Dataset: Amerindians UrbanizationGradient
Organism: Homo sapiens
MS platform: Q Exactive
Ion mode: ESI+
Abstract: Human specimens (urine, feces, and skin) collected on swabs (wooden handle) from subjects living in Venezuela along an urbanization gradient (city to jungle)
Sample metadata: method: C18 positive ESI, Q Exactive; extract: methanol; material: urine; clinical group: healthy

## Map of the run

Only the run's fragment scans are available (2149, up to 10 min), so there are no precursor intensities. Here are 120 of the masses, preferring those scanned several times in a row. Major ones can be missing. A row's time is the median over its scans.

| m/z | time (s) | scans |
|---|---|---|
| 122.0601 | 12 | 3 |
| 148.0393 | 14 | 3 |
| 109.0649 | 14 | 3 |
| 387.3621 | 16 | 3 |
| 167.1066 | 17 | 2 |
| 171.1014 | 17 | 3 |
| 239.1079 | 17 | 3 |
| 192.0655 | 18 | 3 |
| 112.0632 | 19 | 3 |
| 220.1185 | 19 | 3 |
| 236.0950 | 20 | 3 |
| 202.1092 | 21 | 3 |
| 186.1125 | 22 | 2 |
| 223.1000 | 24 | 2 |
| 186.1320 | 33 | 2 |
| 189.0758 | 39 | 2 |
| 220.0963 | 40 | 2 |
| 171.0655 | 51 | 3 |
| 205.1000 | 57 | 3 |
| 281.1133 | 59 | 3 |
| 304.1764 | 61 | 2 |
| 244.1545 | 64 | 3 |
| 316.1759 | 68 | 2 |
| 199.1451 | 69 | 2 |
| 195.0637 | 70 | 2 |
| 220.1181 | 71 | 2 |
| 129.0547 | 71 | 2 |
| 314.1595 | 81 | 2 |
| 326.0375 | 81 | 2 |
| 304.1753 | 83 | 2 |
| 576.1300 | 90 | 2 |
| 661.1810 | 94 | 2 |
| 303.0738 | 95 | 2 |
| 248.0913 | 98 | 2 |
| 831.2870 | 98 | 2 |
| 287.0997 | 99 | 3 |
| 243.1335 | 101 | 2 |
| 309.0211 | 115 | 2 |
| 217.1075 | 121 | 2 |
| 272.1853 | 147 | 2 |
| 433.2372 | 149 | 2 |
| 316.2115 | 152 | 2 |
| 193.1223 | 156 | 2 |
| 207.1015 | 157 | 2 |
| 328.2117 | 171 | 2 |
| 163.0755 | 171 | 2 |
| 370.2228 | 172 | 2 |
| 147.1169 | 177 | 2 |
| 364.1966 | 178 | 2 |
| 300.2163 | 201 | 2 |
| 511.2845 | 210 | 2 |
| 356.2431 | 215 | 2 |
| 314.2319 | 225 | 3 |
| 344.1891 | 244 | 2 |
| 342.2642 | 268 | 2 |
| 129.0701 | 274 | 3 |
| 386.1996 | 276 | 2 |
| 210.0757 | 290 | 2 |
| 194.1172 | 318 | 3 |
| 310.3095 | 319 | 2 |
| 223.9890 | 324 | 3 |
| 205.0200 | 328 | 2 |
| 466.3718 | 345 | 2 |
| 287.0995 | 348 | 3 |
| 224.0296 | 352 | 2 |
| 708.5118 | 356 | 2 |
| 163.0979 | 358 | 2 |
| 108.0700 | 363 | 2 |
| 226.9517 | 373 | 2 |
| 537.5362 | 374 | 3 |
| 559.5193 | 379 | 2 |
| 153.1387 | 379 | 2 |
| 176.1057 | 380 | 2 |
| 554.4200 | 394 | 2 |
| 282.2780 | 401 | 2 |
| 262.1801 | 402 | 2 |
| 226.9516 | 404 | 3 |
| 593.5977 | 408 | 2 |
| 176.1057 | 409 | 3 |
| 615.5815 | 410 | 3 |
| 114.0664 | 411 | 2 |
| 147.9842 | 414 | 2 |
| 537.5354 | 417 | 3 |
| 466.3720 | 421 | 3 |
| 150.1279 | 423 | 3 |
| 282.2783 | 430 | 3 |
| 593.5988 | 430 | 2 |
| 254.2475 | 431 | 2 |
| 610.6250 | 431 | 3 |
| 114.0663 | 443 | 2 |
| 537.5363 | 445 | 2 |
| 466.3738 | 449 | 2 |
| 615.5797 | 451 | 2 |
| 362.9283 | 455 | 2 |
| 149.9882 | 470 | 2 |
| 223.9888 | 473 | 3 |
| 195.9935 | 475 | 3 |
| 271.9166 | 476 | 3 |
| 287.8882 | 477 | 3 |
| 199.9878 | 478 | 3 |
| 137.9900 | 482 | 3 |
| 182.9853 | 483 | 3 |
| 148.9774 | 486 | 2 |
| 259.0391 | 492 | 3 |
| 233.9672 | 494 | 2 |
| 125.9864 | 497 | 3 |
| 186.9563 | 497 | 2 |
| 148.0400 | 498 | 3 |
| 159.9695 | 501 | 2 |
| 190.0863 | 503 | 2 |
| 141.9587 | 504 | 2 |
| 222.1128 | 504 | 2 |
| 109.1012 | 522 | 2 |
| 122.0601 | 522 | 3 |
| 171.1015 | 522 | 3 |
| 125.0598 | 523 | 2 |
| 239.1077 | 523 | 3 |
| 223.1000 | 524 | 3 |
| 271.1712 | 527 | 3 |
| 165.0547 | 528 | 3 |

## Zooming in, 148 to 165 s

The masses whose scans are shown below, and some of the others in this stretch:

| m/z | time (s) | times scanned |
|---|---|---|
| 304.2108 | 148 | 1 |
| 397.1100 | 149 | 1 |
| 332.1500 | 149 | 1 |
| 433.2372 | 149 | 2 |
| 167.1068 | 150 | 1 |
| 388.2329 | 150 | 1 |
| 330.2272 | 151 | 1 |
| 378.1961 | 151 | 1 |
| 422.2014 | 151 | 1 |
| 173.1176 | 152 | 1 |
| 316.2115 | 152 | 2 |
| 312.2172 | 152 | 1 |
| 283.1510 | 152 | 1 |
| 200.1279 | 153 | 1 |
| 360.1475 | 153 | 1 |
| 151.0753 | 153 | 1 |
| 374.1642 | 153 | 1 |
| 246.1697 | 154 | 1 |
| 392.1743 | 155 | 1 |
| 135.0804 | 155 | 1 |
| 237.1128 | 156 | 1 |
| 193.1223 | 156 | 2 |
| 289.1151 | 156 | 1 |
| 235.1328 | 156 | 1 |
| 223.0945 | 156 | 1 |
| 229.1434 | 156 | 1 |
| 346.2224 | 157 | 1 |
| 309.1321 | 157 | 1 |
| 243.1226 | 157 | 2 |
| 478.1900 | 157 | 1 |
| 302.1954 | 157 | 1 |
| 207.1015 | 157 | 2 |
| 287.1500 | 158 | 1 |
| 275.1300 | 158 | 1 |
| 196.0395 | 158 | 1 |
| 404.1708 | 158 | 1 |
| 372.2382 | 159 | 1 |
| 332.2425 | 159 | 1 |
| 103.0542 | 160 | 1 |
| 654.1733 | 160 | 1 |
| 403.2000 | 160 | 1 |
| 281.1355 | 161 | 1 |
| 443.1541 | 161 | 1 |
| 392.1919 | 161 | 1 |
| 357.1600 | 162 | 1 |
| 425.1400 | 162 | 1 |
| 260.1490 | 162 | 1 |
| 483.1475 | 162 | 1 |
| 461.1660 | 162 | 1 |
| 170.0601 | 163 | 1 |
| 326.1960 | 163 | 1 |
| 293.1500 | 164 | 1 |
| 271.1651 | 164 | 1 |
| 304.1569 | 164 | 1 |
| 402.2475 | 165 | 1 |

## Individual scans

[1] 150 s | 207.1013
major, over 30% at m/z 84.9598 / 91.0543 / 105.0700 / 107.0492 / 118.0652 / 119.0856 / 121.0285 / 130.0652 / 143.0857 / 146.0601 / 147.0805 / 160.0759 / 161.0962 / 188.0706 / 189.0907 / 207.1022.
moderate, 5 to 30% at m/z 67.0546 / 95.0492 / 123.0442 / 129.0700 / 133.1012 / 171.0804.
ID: The ion is C12H15O3+. Confidence 1.00.
Peak formulas, by exact mass: 67.0546: C5H7+ (C7H8O3 lost) | 91.0543: C7H7+ (C5H8O3 lost) | 95.0492: C6H7O+ (C6H8O2 lost) | 105.0700: C8H9+ (C4H6O3 lost) | 107.0492: C7H7O+ (C5H8O2 lost) | 119.0856: C9H11+ (C3H4O3 lost) | 121.0285: C7H5O2+ (C5H10O lost) | 123.0442: C7H7O2+ (C5H8O lost) | 129.0700: C10H9+ (C2H6O3 lost) | 133.1012: C10H13+ (C2H2O3 lost) | 143.0857: C11H11+ (CH2O2 + H2O lost) | 147.0805: C10H11O+ (C2H4O2 lost) | 161.0962: C11H13O+ (CH2O2 lost) | 171.0804: C12H11O+ (2 H2O lost) | 189.0907: C12H13O2+ (H2O lost) | 207.1022: C12H15O3+ (precursor)

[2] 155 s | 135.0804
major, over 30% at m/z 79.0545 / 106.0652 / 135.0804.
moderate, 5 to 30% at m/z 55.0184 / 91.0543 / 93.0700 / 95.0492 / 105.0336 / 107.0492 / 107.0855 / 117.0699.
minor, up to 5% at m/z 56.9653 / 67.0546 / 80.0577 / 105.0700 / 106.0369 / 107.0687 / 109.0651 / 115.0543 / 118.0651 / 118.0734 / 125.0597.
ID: The ion is C9H11O+. Confidence 1.00.
Peak formulas, by exact mass: 55.0184: C3H3O+ (C6H8 lost) | 79.0545: C6H7+ (C3H4O lost) | 91.0543: C7H7+ (C2H4O lost) | 93.0700: C7H9+ (C2H2O lost) | 95.0492: C6H7O+ (C3H4 lost) | 105.0336: C7H5O+ (C2H6 lost) | 105.0700: C8H9+ (CH2O lost) | 107.0492: C7H7O+ (C2H4 lost) | 107.0855: C8H11+ (CO lost) | 117.0699: C9H9+ (H2O lost) | 135.0804: C9H11O+ (precursor)

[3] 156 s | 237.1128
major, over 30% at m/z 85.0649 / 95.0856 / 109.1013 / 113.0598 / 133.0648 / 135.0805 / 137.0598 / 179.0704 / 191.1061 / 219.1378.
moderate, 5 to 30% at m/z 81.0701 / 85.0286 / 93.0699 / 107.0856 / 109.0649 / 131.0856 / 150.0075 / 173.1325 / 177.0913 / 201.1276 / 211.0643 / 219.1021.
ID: Likely formula C13H16O4 ([M+H]+, ion C13H17O4+). Confidence 0.79.
Peak formulas, by exact mass: 81.0701: C6H9+ (C7H8O4 lost) | 85.0286: C4H5O2+ (C9H12O2 lost) | 85.0649: C5H9O+ (C8H8O3 lost) | 93.0699: C7H9+ (C6H8O4 lost) | 95.0856: C7H11+ (C6H6O4 lost) | 107.0856: C8H11+ (C5H6O4 lost) | 109.0649: C7H9O+ (C6H8O3 lost) | 109.1013: C8H13+ (C5H4O4 lost) | 113.0598: C6H9O2+ (C7H8O2 lost) | 131.0856: C10H11+ (C3H6O4 lost) | 133.0648: C9H9O+ (C4H8O3 lost) | 135.0805: C9H11O+ (C4H6O3 lost) | 137.0598: C8H9O2+ (C5H8O2 lost) | 177.0913: C11H13O2+ (C2H4O2 lost) | 179.0704: C10H11O3+ (C3H6O lost) | 191.1061: C12H15O2+ (CH2O2 lost) | 219.1021: C13H15O3+ (H2O lost)

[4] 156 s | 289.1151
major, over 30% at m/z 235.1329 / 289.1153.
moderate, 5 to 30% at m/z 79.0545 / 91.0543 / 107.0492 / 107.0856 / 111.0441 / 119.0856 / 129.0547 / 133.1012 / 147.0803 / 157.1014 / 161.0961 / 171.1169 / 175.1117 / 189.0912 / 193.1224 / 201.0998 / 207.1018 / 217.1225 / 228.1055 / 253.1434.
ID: Ion formula probably C13H18N2NaO4+. This ion alone may not settle the call. Confidence 0.55.
Peak formulas, by exact mass: 79.0545: C6H7+ | 91.0543: C7H7+ (C6H11N2NaO4 lost) | 107.0492: C7H7O+ (C6H11N2NaO3 lost) | 107.0856: C8H11+ (C5H7N2NaO4 lost) | 111.0441: C6H7O2+ (C7H11N2NaO2 lost) | 119.0856: C9H11+ (C4H7N2NaO4 lost) | 129.0547: C6H9O3+ (C7H9N2NaO lost) | 133.1012: C10H13+ (C3H5N2NaO4 lost) | 147.0803: C10H11O+ (C3H7N2NaO3 lost) | 157.1014: C12H13+ (CH5N2NaO4 lost) | 161.0961: C11H13O+ (C2H5N2NaO3 lost) | 175.1117: C12H15O+ (CH3N2NaO3 lost) | 189.0912: C12H13O2+ (CH5N2NaO2 lost) | 193.1224: C12H17O2+ (CHN2NaO2 lost) | 201.0998: C10H14N2NaO+ (C3H4O3 lost) | 207.1018: C12H15O3+ (CH3N2NaO lost) | 289.1153: C13H18N2NaO4+ (precursor)

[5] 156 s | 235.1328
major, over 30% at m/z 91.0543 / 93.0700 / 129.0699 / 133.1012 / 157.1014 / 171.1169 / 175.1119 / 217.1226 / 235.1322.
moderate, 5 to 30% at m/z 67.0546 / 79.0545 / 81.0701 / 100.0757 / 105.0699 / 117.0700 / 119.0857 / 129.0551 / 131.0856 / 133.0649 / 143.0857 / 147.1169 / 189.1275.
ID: The ion is C14H19O3+. Confidence 1.00.
Peak formulas, by exact mass: 67.0546: C5H7+ (C9H12O3 lost) | 79.0545: C6H7+ (C8H12O3 lost) | 81.0701: C6H9+ (C8H10O3 lost) | 91.0543: C7H7+ (C7H12O3 lost) | 93.0700: C7H9+ (C7H10O3 lost) | 105.0699: C8H9+ (C6H10O3 lost) | 117.0700: C9H9+ (C5H10O3 lost) | 119.0857: C9H11+ (C5H8O3 lost) | 129.0551: C6H9O3+ (C8H10 lost) | 129.0699: C10H9+ (C4H10O3 lost) | 131.0856: C10H11+ (C4H8O3 lost) | 133.0649: C9H9O+ (C5H10O2 lost) | 133.1012: C10H13+ (C4H6O3 lost) | 143.0857: C11H11+ (C3H8O3 lost) | 147.1169: C11H15+ (C3H4O3 lost) | 157.1014: C12H13+ (C2H6O3 lost) | 171.1169: C13H15+ (CH2O2 + H2O lost) | 175.1119: C12H15O+ (C2H4O2 lost) | 189.1275: C13H17O+ (CH2O2 lost) | 217.1226: C14H17O2+ (H2O lost) | 235.1322: C14H19O3+ (precursor)

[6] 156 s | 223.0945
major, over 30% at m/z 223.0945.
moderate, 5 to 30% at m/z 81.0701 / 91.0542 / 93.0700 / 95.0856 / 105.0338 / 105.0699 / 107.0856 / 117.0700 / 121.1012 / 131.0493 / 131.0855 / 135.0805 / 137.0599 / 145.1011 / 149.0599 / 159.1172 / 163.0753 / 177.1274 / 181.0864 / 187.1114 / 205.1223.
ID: Low-mass fragments fit 145.1011 C11H13+, 131.0855 C10H11+, 121.1012 C9H13+, 107.0856 C8H11+, 95.0856 C7H11+, 93.0700 C7H9+, 91.0542 C7H7+, 81.0701 C6H9+. Possible markers: 91.0542 (benzyl or tropylium). No formula scored well. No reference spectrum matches.

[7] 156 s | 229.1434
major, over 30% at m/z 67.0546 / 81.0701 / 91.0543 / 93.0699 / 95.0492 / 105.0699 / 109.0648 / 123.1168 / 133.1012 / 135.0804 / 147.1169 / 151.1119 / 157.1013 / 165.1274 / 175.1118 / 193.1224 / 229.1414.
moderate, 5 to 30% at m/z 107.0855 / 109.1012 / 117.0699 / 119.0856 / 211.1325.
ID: Likely the lipid FA 12:2;O2 (C12H20O4, [M+H]+). Confidence 0.71.
Peak formulas, by exact mass: 67.0546: C5H7+ (C7H14O4 lost) | 81.0701: C6H9+ (C6H12O4 lost) | 91.0543: C7H7+ | 93.0699: C7H9+ (C5H12O4 lost) | 95.0492: C6H7O+ (C6H14O3 lost) | 105.0699: C8H9+ | 107.0855: C8H11+ (C4H10O4 lost) | 109.0648: C7H9O+ (C5H12O3 lost) | 109.1012: C8H13+ (C4H8O4 lost) | 117.0699: C9H9+ | 119.0856: C9H11+ | 123.1168: C9H15+ (C3H6O4 lost) | 133.1012: C10H13+ | 135.0804: C9H11O+ | 147.1169: C11H15+ | 151.1119: C10H15O+ (C2H6O3 lost) | 157.1013: C12H13+ | 165.1274: C11H17O+ (CH2O2 + H2O lost) | 175.1118: C12H15O+ (3 H2O lost) | 193.1224: C12H17O2+ (2 H2O lost) | 211.1325: C12H19O3+ (H2O lost) | 229.1414: C12H21O4+ (precursor)

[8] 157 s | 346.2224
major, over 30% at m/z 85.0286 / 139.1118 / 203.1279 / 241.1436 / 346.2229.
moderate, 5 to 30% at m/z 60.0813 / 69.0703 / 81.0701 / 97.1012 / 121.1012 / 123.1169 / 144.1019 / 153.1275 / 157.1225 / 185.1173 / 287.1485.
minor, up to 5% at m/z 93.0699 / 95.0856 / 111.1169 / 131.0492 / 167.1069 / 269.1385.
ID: CAR 10:1;O2, C17H31NO6, [M+H]+; acylcarnitine by its class-specific fragments.
Peak formulas, by exact mass: 60.0813: C3H10N+ | 69.0703: C5H9+ | 81.0701: C6H9+ | 85.0286: C4H5O2+ | 95.0856: C7H11+ | 97.1012: C7H13+ | 111.1169: C8H15+ | 121.1012: C9H13+ | 123.1169: C9H15+ | 139.1118: C9H15O+ | 144.1019: C7H14NO2+ | 153.1275: C10H17O+ (C7H15NO5 lost) | 157.1225: C9H17O2+ (C8H15NO4 lost) | 167.1069: C10H15O2+ (C7H17NO4 lost) | 185.1173: C10H17O3+ (C7H15NO3 lost) | 203.1279: C10H19O4+ (C7H13NO2 lost) | 241.1436: C13H21O4+ (C4H11NO2 lost) | 287.1485: C14H23O6+ (C3H9N lost) | 346.2229: C17H32NO6+ (precursor)

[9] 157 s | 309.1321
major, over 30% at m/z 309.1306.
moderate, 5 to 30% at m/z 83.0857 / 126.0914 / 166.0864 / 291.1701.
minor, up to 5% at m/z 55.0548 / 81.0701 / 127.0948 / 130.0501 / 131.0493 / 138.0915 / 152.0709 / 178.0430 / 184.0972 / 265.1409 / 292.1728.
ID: Low-mass fragments fit 83.0857 C6H11+, 55.0548 C4H7+. No formula scored well. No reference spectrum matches.

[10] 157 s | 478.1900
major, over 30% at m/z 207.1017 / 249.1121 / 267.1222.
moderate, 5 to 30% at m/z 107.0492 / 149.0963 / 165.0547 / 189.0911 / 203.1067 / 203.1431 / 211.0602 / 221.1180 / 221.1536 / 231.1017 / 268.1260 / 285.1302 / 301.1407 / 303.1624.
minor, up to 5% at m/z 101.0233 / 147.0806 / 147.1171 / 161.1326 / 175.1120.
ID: Likely formula C20H28O12 ([M+NH4]+, ion C20H32NO12+). Confidence 0.99.
Peak formulas, by exact mass: 101.0233: C4H5O3+ | 107.0492: C7H7O+ | 147.0806: C10H11O+ | 147.1171: C11H15+ | 149.0963: C10H13O+ | 161.1326: C12H17+ | 165.0547: C9H9O3+ | 175.1120: C12H15O+ | 189.0911: C12H13O2+ | 203.1067: C13H15O2+ | 203.1431: C14H19O+ | 207.1017: C12H15O3+ | 211.0602: C10H11O5+ | 221.1180: C13H17O3+ | 221.1536: C14H21O2+ | 231.1017: C14H15O3+ | 249.1121: C14H17O4+ | 267.1222: C14H19O5+

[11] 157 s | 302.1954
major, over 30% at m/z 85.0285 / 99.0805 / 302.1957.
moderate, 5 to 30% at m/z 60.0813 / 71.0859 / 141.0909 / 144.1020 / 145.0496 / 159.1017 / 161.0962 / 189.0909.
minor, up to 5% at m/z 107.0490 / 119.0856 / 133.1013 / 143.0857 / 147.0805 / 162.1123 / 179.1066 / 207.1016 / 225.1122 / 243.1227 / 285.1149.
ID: Lipid: CAR 8:1;O (C15H27NO5, [M+H]+). The places of the oxygens and of any double bond are not determined.
Peak formulas, by exact mass: 60.0813: C3H10N+ | 71.0859: C5H11+ | 85.0285: C4H5O2+ | 99.0805: C6H11O+ | 119.0856: C9H11+ | 141.0909: C8H13O2+ (C7H15NO3 lost) | 144.1020: C7H14NO2+ (C8H14O3 lost) | 145.0496: C6H9O4+ (C9H19NO lost) | 147.0805: C10H11O+ | 159.1017: C8H15O3+ (C7H13NO2 lost) | 161.0962: C11H13O+ | 162.1123: C7H16NO3+ (C8H12O2 lost) | 189.0909: C12H13O2+ | 207.1016: C12H15O3+ | 243.1227: C12H19O5+ (C3H9N lost) | 302.1957: C15H28NO5+ (precursor)

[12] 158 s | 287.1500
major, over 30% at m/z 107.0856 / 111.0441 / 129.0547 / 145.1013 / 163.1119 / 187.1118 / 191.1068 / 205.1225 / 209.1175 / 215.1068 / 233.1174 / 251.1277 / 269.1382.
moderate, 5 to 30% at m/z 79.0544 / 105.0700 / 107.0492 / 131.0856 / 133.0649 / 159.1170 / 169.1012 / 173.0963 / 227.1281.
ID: Likely formula C14H22O6 ([M+H]+, ion C14H23O6+). Confidence 0.85.
Peak formulas, by exact mass: 79.0544: C6H7+ | 105.0700: C8H9+ (C6H14O6 lost) | 107.0492: C7H7O+ (C7H16O5 lost) | 107.0856: C8H11+ (C6H12O6 lost) | 111.0441: C6H7O2+ (C8H16O4 lost) | 129.0547: C6H9O3+ (C8H14O3 lost) | 131.0856: C10H11+ | 133.0649: C9H9O+ | 145.1013: C11H13+ | 159.1170: C12H15+ | 163.1119: C11H15O+ (C3H8O5 lost) | 169.1012: C13H13+ | 173.0963: C12H13O+ | 187.1118: C13H15O+ | 191.1068: C12H15O2+ | 205.1225: C13H17O2+ | 209.1175: C12H17O3+ (C2H6O3 lost) | 215.1068: C14H15O2+ | 227.1281: C12H19O4+ (C2H4O2 lost) | 233.1174: C14H17O3+ (3 H2O lost) | 251.1277: C14H19O4+ (2 H2O lost) | 269.1382: C14H21O5+ (H2O lost)

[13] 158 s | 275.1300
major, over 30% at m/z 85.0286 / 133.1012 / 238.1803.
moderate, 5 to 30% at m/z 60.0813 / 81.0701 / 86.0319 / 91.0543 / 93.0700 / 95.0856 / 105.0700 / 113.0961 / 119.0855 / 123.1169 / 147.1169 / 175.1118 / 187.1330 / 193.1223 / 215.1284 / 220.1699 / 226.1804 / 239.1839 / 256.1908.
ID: Ion formula probably C16H20ClN2+. A better scan would help confirm this. Much of the strong signal is not assigned to this ion.

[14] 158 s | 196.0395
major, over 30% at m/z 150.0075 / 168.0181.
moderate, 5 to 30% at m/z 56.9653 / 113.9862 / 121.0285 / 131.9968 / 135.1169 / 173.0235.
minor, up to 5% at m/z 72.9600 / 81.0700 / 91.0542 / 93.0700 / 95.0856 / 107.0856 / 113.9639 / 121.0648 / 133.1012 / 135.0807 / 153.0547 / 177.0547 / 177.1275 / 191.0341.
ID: Reads as calcium adduct ion (CaC6H10N3O2+). Confidence 0.55.

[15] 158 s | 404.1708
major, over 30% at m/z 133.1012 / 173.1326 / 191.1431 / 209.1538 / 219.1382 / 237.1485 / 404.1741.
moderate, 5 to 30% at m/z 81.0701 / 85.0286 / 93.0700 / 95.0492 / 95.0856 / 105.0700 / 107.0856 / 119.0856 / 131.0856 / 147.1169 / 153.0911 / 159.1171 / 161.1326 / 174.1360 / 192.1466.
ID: Ion formula probably C18H30NO7S+. A better scan would help confirm this. Confidence 0.68.
Peak formulas, by exact mass: 81.0701: C6H9+ | 85.0286: C4H5O2+ | 93.0700: C7H9+ | 95.0492: C6H7O+ | 95.0856: C7H11+ | 105.0700: C8H9+ | 107.0856: C8H11+ | 119.0856: C9H11+ | 131.0856: C10H11+ | 133.1012: C10H13+ | 147.1169: C11H15+ | 153.0911: C9H13O2+ | 159.1171: C12H15+ | 161.1326: C12H17+ | 173.1326: C13H17+ | 191.1431: C13H19O+ | 209.1538: C13H21O2+ (C5H9NO5S lost) | 219.1382: C14H19O2+ (C4H11NO5S lost) | 237.1485: C14H21O3+ (C4H9NO4S lost) | 404.1741: C18H30NO7S+ (precursor)

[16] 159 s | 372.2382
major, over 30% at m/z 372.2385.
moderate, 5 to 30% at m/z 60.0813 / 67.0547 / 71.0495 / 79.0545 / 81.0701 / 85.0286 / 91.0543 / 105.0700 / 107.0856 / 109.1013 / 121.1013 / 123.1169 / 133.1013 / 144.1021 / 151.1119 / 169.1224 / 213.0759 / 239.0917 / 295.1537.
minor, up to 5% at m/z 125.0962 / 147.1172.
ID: acylcarnitine; CAR 12:2;O2; C19H33NO6; [M+H]+.
Peak formulas, by exact mass: 60.0813: C3H10N+ | 67.0547: C5H7+ | 71.0495: C4H7O+ | 79.0545: C6H7+ | 81.0701: C6H9+ | 85.0286: C4H5O2+ | 91.0543: C7H7+ | 105.0700: C8H9+ | 107.0856: C8H11+ | 109.1013: C8H13+ | 121.1013: C9H13+ | 123.1169: C9H15+ | 125.0962: C8H13O+ | 133.1013: C10H13+ | 144.1021: C7H14NO2+ | 147.1172: C11H15+ | 151.1119: C10H15O+ | 169.1224: C10H17O2+ | 213.0759: C10H13O5+ (C9H21NO lost) | 295.1537: C16H23O5+ | 372.2385: C19H34NO6+ (precursor)

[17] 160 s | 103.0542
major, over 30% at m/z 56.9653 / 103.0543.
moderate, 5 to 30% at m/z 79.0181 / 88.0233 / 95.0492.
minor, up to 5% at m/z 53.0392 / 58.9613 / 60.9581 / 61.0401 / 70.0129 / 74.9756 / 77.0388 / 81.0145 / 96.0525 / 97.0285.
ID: Ion formula probably C8H7+. May be an in-source fragment. Much of the strong signal is not assigned to this ion.

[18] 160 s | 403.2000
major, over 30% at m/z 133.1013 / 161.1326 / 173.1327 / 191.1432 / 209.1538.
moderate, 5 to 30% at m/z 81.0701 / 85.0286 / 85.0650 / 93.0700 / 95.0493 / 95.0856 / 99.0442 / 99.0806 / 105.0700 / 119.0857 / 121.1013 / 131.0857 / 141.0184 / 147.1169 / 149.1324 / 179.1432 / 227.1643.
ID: Low-mass fragments fit 173.1327 C13H17+, 161.1326 C12H17+, 149.1324 C11H17+, 147.1169 C11H15+, 133.1013 C10H13+, 131.0857 C10H11+, 121.1013 C9H13+, 119.0857 C9H11+, 105.0700 C8H9+, 95.0856 C7H11+, 93.0700 C7H9+, 85.0650 C5H9O+, 85.0286 C4H5O2+, 81.0701 C6H9+. No formula scored well. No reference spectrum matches.

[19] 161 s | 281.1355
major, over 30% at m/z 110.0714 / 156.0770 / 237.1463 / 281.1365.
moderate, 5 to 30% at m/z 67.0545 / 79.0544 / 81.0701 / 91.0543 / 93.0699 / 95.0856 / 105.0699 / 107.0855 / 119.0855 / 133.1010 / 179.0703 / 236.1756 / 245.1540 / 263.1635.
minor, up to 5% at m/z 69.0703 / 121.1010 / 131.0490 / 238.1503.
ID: Ion formula probably C13H22NaO5+. A better scan would help confirm this.

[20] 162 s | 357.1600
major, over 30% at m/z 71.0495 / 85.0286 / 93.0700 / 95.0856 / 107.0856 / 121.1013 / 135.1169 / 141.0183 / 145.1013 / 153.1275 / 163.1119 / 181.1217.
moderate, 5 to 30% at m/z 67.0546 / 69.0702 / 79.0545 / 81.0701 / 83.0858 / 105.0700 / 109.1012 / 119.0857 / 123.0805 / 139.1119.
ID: Low-mass fragments fit 145.1013 C11H13+, 135.1169 C10H15+, 121.1013 C9H13+, 119.0857 C9H11+, 109.1012 C8H13+, 107.0856 C8H11+, 105.0700 C8H9+, 95.0856 C7H11+, 93.0700 C7H9+, 85.0286 C4H5O2+, 83.0858 C6H11+, 81.0701 C6H9+, 79.0545 C6H7+, 71.0495 C4H7O+, 69.0702 C5H9+, 67.0546 C5H7+. Tentative formulas, best first: C23H21N2O2+ 0.42. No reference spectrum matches.

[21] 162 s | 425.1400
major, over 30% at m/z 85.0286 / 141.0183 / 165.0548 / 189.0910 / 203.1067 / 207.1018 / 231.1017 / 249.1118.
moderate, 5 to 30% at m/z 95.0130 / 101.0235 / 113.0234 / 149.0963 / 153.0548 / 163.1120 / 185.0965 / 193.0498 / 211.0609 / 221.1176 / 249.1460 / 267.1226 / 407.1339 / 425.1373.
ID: Appears at about the same time as scan 10, and together they fit one molecule, C20H28O12, as [M+NH4]+ there and [M+H-2H2O]+ here. From this scan alone: Tentative formulas, best first: C15H25N2O12+ 0.67. The first would be C15H24N2O12 as [M+H]+. Assuming C15H25N2O12+: peaks explained: 267.1226 C14H19O5+, 249.1460 C10H21N2O5+, 249.1118 C14H17O4+, 231.1017 C14H15O3+, 221.1176 C13H17O3+, 211.0609 C10H11O5+, 207.1018 C12H15O3+, 203.1067 C13H15O2+, 193.0498 C10H9O4+, 189.0910 C12H13O2+, 185.0965 C13H13O+, 165.0548 C9H9O3+, 163.1120 C11H15O+, 153.0548 C8H9O3+, 149.0963 C10H13O+, 141.0183 C6H5O4+, 113.0234 C5H5O3+, 101.0235 C4H5O3+, 95.0130 C5H3O2+, 85.0286 C4H5O2+. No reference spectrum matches.

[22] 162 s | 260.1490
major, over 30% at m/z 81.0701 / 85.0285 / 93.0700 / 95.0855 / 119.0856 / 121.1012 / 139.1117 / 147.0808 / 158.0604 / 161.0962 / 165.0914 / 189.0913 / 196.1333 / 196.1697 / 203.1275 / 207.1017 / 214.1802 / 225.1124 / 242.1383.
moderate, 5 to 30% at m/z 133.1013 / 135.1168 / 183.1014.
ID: The ion is C12H22NO5+. Confidence 1.00.
Peak formulas, by exact mass: 81.0701: C6H9+ (C6H13NO5 lost) | 85.0285: C4H5O2+ (C8H17NO3 lost) | 93.0700: C7H9+ (C5H13NO5 lost) | 95.0855: C7H11+ (C5H11NO5 lost) | 119.0856: C9H11+ | 121.1012: C9H13+ (C3H9NO5 lost) | 133.1013: C10H13+ | 135.1168: C10H15+ (C2H7NO5 lost) | 139.1117: C9H15O+ (C3H7NO4 lost) | 147.0808: C10H11O+ | 158.0604: C10H8NO+ | 161.0962: C11H13O+ | 165.0914: C10H13O2+ | 183.1014: C10H15O3+ (C2H7NO2 lost) | 189.0913: C12H13O2+ | 196.1333: C11H18NO2+ (CH2O2 + H2O lost) | 203.1275: C10H19O4+ (C2H3NO lost) | 207.1017: C12H15O3+ (2 H2O + NH3 lost) | 225.1124: C12H17O4+ (H2O + NH3 lost) | 242.1383: C12H20NO4+ (H2O lost)

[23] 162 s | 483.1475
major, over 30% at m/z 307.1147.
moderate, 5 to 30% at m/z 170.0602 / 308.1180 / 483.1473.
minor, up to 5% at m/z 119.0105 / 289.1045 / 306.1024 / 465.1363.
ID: Ion formula probably C20H28NaO12+. Confidence 0.76.
Peak formulas, by exact mass: 307.1147: C14H20NaO6+ (C6H8O6 lost) | 483.1473: C20H28NaO12+ (precursor)

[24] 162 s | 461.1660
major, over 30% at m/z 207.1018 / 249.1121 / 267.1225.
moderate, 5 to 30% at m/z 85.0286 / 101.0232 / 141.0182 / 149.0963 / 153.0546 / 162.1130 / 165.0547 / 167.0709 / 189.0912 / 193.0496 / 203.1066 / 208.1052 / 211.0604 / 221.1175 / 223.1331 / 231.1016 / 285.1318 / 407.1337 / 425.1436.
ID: Likely formula C20H28O12 ([M+H]+, ion C20H29O12+). A better scan would help confirm this. Confidence 0.86.
Peak formulas, by exact mass: 85.0286: C4H5O2+ | 101.0232: C4H5O3+ | 141.0182: C6H5O4+ | 149.0963: C10H13O+ | 153.0546: C8H9O3+ | 165.0547: C9H9O3+ | 167.0709: C9H11O3+ | 189.0912: C12H13O2+ | 193.0496: C10H9O4+ | 203.1066: C13H15O2+ | 207.1018: C12H15O3+ | 211.0604: C10H11O5+ | 221.1175: C13H17O3+ | 223.1331: C13H19O3+ | 231.1016: C14H15O3+ | 249.1121: C14H17O4+ | 267.1225: C14H19O5+ (C6H10O7 lost) | 285.1318: C14H21O6+ (C6H8O6 lost) | 407.1337: C20H23O9+ (3 H2O lost) | 425.1436: C20H25O10+ (2 H2O lost)

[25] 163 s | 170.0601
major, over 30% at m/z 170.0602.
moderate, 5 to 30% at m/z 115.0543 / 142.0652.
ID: The ion is C11H8NO+. Confidence 1.00.
Possible structures (probability): 3-amino-2-naphthoic acid, Nc1cc2ccccc2cc1C(=O)O as [M+H-H2O]+ (0.13) | Indoleacrylic acid, O=C(O)C=Cc1c[nH]c2ccccc12 as [M+H-H2O]+ (0.04) | pyrrolo[1,2-a]indol-4-one, O=C1c2ccccc2-n2cccc21 as [M+H]+ (0.04) | 2H-indeno[1,2-c]pyrrol-4-one, O=C1c2ccccc2-c2c[nH]cc21 as [M+H]+ (0.03) | 1H-indeno[1,2-b]pyrrol-4-one, O=C1c2ccccc2-c2[nH]ccc21 as [M+H]+ (0.03) | other (0.73)
Peak formulas, by exact mass: 115.0543: C9H7+ (C2HNO lost) | 142.0652: C10H8N+ (CO lost) | 170.0602: C11H8NO+ (precursor)

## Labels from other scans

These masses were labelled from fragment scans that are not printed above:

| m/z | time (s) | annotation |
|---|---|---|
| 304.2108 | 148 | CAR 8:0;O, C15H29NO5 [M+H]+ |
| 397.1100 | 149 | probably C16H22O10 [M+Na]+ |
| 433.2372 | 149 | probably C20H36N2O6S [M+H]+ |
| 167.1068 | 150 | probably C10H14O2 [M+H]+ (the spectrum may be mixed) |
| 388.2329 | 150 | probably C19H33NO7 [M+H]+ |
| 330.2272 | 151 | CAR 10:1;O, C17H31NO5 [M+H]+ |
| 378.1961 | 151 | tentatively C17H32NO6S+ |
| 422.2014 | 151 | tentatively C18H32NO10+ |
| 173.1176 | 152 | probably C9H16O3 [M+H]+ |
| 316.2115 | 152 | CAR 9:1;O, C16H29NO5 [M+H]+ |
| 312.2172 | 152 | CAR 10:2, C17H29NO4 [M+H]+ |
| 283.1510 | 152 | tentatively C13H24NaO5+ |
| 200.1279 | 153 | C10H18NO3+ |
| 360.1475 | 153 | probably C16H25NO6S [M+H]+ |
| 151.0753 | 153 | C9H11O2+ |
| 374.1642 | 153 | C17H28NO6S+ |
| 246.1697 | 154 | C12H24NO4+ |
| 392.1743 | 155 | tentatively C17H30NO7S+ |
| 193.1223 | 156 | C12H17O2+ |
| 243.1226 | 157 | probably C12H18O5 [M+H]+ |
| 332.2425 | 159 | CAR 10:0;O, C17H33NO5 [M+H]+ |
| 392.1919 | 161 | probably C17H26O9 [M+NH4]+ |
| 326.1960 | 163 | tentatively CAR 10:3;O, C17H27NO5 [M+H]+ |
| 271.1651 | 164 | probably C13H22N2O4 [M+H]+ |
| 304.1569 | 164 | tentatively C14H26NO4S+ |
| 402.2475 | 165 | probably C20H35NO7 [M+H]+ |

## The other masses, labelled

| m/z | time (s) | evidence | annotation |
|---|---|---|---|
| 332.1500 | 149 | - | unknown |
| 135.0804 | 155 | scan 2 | C9H11O+ |
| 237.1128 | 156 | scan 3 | probably C13H16O4 [M+H]+ |
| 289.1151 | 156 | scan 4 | tentatively C13H18N2NaO4+ |
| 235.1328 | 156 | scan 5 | C14H19O3+ |
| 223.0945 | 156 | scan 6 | unknown |
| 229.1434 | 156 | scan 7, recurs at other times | likely FA 12:2;O2, C12H20O4 [M+H]+ (perhaps background, or a peak's tail) |
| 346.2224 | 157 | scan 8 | CAR 10:1;O2, C17H31NO6 [M+H]+ |
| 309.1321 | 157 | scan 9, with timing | probably [M+Na]+ of the molecule that gives 287.1500 (C14H22O6) |
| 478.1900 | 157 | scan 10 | probably C20H28O12 [M+NH4]+ |
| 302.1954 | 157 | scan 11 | CAR 8:1;O, C15H27NO5 [M+H]+ |
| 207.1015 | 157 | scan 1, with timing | probably [M+H-2H2O]+ of the molecule that gives 243.1226 (C12H18O5) |
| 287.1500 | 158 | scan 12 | probably C14H22O6 [M+H]+ |
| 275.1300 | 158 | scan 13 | tentatively C16H20ClN2+ (the spectrum may be mixed) |
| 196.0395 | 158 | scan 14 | probably a calcium adduct ion |
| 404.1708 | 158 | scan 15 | tentatively C18H30NO7S+ |
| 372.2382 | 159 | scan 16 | CAR 12:2;O2, C19H33NO6 [M+H]+ |
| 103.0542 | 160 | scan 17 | tentatively C8H7+ (the spectrum may be mixed) |
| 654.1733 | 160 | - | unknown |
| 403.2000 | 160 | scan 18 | unknown |
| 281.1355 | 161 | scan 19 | tentatively C13H22NaO5+ |
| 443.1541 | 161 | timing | probably [M+H-H2O]+ of the molecule that gives 461.1660 (C20H28O12) |
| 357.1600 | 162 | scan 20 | unknown |
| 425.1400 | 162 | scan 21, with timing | probably [M+H-2H2O]+ of the molecule that gives 478.1900 (C20H28O12) |
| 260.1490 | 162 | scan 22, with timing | probably [M+NH4]+ of the molecule that gives 243.1226 (C12H18O5) |
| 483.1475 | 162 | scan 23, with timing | probably [M+Na]+ of the molecule that gives 461.1660 (C20H28O12) |
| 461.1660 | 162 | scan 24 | probably C20H28O12 [M+H]+ |
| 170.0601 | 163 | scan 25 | C11H8NO+ |
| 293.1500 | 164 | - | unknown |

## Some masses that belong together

- At 157 s, 3 masses probably come from one molecule, C12H18O5: 243.1226 [M+H]+, 260.1490 [M+NH4]+ and 207.1015 [M+H-2H2O]+.
- At 157 s, 2 masses probably come from one molecule, C20H28O12: 478.1900 [M+NH4]+ and 425.1400 [M+H-2H2O]+.
- At 158 s, 2 masses probably come from one molecule, C14H22O6: 287.1500 [M+H]+ and 309.1321 [M+Na]+.
- At 162 s, 3 masses probably come from one molecule, C20H28O12: 461.1660 [M+H]+, 483.1475 [M+Na]+ and 443.1541 [M+H-H2O]+.